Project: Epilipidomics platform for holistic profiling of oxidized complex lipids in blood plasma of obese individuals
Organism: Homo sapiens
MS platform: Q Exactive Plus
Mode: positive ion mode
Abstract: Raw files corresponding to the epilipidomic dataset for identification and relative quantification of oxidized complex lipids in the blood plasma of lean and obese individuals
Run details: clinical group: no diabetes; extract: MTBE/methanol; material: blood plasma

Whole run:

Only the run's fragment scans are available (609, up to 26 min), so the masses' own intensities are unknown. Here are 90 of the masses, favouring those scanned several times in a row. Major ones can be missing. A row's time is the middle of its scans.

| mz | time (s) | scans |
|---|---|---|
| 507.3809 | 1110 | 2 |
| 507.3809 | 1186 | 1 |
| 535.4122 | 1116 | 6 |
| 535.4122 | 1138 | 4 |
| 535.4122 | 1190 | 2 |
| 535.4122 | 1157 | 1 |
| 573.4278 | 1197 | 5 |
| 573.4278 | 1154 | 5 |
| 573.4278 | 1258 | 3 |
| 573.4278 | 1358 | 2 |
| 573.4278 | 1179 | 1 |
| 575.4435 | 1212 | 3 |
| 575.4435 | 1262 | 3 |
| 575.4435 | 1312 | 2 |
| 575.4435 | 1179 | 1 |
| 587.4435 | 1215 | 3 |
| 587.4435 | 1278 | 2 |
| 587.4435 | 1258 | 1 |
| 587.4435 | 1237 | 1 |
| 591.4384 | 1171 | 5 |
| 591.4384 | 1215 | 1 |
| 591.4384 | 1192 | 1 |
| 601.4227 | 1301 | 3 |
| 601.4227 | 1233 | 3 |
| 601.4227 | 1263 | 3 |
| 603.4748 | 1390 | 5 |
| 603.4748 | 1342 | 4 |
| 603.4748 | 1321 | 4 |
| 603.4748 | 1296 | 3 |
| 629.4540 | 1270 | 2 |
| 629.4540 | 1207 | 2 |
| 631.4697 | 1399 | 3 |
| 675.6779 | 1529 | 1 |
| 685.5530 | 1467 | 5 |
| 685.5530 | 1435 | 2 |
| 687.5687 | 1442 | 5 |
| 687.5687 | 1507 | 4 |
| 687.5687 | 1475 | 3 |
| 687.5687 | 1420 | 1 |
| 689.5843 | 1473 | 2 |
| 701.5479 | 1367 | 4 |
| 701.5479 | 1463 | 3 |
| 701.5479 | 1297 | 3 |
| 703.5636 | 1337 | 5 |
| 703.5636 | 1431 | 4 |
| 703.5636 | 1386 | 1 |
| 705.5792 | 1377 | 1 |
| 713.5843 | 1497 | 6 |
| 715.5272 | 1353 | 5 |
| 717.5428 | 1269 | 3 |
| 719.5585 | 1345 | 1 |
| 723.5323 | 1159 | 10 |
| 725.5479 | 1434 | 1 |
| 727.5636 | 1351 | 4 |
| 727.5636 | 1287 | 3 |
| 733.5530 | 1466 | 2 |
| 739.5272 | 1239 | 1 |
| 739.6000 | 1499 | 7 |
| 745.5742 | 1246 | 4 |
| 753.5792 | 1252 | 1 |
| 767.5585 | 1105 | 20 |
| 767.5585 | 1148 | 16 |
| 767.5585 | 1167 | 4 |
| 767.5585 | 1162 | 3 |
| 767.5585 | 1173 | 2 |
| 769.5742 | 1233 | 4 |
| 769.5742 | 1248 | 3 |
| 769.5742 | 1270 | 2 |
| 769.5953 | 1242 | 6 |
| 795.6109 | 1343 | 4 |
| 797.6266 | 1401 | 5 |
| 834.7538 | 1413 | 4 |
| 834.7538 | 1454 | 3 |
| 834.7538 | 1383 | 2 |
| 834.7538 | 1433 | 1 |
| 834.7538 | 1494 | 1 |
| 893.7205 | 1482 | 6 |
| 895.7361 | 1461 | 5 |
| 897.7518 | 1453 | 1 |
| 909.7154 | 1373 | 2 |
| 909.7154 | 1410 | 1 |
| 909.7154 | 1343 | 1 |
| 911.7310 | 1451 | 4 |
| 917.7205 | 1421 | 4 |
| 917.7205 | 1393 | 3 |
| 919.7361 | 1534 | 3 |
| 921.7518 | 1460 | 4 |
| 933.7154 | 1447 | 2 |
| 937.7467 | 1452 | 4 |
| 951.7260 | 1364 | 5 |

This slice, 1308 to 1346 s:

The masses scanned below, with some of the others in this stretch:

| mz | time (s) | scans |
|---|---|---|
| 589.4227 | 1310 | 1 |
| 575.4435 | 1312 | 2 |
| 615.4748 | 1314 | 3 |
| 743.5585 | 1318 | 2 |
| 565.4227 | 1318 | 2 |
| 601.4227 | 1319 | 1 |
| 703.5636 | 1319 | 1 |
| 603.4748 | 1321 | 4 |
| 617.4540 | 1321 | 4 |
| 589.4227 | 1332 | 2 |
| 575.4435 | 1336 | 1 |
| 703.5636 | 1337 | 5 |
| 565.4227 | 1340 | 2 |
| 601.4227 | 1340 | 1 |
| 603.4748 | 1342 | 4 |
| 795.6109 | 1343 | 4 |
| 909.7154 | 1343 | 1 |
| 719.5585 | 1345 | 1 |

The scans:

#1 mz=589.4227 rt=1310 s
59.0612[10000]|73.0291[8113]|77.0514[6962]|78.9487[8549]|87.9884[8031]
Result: Ion formula probably C32H62O7P+. A better scan would help confirm this.

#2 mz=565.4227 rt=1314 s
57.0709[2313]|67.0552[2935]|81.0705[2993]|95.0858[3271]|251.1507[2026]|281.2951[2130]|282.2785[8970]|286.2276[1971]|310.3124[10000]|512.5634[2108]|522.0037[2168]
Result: By mass alone: 95.0858 C7H11+, 81.0705 C6H9+.

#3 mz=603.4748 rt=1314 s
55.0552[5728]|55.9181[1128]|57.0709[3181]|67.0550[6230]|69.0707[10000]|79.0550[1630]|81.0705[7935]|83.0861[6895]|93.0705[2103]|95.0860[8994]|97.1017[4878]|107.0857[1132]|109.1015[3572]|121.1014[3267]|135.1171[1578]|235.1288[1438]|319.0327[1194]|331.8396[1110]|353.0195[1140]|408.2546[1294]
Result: By mass alone: 135.1171 C10H15+, 121.1014 C9H13+, 109.1015 C8H13+, 107.0857 C8H11+, 97.1017 C7H13+, 95.0860 C7H11+, 93.0705 C7H9+, 83.0861 C6H11+, 81.0705 C6H9+, 79.0550 C6H7+, 67.0550 C5H7+.

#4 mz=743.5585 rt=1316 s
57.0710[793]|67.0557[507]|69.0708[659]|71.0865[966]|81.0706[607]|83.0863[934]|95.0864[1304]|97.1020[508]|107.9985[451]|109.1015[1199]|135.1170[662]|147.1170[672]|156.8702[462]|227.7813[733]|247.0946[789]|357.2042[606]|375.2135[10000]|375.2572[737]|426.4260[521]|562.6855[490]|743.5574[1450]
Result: By mass alone: 147.1170 C11H15+, 135.1170 C10H15+, 109.1015 C8H13+, 97.1020 C7H13+, 83.0863 C6H11+, 81.0706 C6H9+.

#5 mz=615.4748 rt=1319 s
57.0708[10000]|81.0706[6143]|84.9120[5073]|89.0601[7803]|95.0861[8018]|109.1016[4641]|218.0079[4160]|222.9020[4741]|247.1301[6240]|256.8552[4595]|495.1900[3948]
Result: Ion formula probably C40H64NaO3+.
Peaks:
- 57.0708 C4H9+
- 81.0706 C6H9+
- 95.0861 C7H11+
- 109.1016 C8H13+
Ranked candidates for C40H64O3 [M+Na]+:
- CCCCCc1cc(C)c(CCC(=O)OC2CCC3(C)C(=CCC4C3CCC3(C)C(C(C)CCCC(C)C)CCC43)C2)o1 (30%)
- CCCc1cc(C)c(CCCCC(=O)OC2CCC3(C)C(=CCC4C3CCC3(C)C(C(C)CCCC(C)C)CCC43)C2)o1 (in silico) (5%)
- none of these (65%)

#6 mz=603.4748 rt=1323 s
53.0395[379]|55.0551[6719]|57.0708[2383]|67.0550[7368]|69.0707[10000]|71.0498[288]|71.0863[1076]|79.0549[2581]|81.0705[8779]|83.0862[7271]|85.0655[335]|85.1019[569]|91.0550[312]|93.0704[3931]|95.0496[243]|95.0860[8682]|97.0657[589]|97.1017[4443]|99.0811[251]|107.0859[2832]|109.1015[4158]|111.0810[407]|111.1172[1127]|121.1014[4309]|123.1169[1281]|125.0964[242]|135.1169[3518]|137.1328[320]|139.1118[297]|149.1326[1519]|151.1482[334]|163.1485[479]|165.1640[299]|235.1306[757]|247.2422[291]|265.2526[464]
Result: By mass alone: 135.1169 C10H15+, 123.1169 C9H15+, 121.1014 C9H13+, 111.1172 C8H15+, 109.1015 C8H13+, 107.0859 C8H11+, 97.1017 C7H13+, 95.0860 C7H11+, 93.0704 C7H9+, 85.1019 C6H13+, 83.0862 C6H11+, 81.0705 C6H9+, 79.0549 C6H7+.

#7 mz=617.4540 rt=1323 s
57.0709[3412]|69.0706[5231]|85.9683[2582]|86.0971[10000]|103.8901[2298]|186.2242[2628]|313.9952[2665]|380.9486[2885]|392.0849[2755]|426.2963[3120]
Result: By mass alone: 86.0971 C5H12N+, 69.0706 C5H9+.

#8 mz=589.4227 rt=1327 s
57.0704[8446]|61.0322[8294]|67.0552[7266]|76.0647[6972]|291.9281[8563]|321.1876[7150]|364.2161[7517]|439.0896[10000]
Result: Ion formula probably C32H62O7P+. A better scan would help confirm this.

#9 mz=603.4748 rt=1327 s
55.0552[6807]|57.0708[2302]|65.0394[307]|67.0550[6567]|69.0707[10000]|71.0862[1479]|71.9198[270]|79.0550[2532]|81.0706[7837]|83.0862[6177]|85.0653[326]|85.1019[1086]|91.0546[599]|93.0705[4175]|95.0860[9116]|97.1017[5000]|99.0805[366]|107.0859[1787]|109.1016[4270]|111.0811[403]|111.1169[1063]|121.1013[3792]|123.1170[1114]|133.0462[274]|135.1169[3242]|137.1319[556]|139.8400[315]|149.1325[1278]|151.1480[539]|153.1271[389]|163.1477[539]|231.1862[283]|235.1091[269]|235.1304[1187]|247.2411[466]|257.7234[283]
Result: By mass alone: 135.1169 C10H15+, 123.1170 C9H15+, 121.1013 C9H13+, 111.1169 C8H15+, 109.1016 C8H13+, 107.0859 C8H11+, 97.1017 C7H13+, 95.0860 C7H11+, 93.0705 C7H9+, 91.0546 C7H7+, 85.1019 C6H13+, 83.0862 C6H11+, 81.0706 C6H9+, 79.0550 C6H7+, 71.0862 C5H11+.

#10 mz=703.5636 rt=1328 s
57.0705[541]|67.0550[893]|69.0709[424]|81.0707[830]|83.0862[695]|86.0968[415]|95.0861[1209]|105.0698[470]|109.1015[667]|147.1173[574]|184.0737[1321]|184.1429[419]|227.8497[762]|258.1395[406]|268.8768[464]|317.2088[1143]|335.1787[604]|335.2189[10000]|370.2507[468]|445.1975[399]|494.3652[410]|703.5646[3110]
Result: Ion formula probably C45H76NaO4+.

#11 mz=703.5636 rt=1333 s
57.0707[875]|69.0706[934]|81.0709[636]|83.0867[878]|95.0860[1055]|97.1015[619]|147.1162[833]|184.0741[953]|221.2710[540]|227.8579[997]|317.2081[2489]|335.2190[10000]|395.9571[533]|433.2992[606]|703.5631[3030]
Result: By mass alone: 97.1015 C7H13+, 95.0860 C7H11+, 69.0706 C5H9+.

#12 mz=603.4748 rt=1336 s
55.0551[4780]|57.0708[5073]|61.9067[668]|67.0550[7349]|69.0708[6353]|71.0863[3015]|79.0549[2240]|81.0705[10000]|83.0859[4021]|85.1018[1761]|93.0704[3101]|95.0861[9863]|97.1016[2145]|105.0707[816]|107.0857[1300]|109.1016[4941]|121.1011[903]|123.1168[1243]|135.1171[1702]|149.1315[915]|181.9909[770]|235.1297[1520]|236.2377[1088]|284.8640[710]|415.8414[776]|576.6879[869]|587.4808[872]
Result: By mass alone: 135.1171 C10H15+, 109.1016 C8H13+, 107.0857 C8H11+, 105.0707 C8H9+, 97.1016 C7H13+, 95.0861 C7H11+, 93.0704 C7H9+, 85.1018 C6H13+, 83.0859 C6H11+, 81.0705 C6H9+, 79.0549 C6H7+, 71.0863 C5H11+.

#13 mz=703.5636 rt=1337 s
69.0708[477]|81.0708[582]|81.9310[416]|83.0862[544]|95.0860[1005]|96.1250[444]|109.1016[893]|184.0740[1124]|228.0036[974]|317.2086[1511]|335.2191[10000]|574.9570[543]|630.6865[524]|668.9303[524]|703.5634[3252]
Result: Ion formula probably C45H76NaO4+.

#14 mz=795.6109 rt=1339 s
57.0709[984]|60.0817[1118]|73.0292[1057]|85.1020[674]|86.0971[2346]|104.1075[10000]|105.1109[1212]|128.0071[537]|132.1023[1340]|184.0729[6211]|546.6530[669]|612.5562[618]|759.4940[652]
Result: By mass alone: 132.1023 C6H14NO2+, 104.1075 C5H14NO+, 86.0971 C5H12N+, 85.1020 C6H13+.

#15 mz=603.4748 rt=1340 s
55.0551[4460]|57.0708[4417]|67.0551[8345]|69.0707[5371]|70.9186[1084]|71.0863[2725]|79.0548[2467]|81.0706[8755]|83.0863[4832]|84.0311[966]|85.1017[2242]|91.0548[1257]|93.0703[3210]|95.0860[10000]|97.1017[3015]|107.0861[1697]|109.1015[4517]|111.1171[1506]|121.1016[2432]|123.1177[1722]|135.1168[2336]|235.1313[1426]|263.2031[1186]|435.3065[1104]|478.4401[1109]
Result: By mass alone: 123.1177 C9H15+, 121.1016 C9H13+, 111.1171 C8H15+, 109.1015 C8H13+, 107.0861 C8H11+, 97.1017 C7H13+, 95.0860 C7H11+, 93.0703 C7H9+, 91.0548 C7H7+, 85.1017 C6H13+, 83.0863 C6H11+, 81.0706 C6H9+, 79.0548 C6H7+.

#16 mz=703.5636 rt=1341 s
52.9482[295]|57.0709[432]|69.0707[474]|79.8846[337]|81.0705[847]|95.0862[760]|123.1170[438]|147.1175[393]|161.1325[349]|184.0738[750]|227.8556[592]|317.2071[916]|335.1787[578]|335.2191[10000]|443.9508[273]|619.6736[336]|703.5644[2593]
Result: Ion formula probably C45H76NaO4+.

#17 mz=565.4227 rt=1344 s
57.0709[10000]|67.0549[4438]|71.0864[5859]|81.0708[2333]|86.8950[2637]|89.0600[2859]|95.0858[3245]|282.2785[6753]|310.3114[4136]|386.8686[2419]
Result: By mass alone: 95.0858 C7H11+, 89.0600 C4H9O2+, 67.0549 C5H7+.

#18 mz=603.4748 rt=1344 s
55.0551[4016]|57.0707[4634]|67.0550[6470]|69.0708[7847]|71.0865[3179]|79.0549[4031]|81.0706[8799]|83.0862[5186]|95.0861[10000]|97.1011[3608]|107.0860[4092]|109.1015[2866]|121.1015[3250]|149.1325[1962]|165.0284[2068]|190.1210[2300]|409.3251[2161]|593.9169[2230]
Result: By mass alone: 121.1015 C9H13+, 109.1015 C8H13+, 107.0860 C8H11+, 97.1011 C7H13+, 95.0861 C7H11+, 83.0862 C6H11+, 81.0706 C6H9+, 79.0549 C6H7+.

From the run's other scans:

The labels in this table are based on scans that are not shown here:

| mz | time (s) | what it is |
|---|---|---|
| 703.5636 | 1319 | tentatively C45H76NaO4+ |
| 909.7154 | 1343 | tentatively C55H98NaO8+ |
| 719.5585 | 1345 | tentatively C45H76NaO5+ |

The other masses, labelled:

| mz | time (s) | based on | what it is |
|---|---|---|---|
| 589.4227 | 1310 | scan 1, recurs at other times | tentatively C32H62O7P+ (perhaps background, or a peak's tail) |
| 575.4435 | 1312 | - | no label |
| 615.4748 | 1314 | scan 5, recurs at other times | tentatively C40H64NaO3+ (perhaps background, or a peak's tail) |
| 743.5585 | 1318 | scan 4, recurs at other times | no label (perhaps background, or a peak's tail) |
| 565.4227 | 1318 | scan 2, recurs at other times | no label (perhaps background, or a peak's tail) |
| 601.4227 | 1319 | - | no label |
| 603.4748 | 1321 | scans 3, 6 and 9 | no label |
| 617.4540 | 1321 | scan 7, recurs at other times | no label (perhaps background, or a peak's tail) |
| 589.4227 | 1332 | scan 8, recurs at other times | tentatively C32H62O7P+ (perhaps background, or a peak's tail) |
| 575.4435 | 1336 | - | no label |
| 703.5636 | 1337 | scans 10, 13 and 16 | tentatively C45H76NaO4+ |
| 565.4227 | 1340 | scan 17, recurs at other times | no label (perhaps background, or a peak's tail) |
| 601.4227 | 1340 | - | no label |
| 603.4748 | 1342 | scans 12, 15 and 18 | no label |
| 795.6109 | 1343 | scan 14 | no label |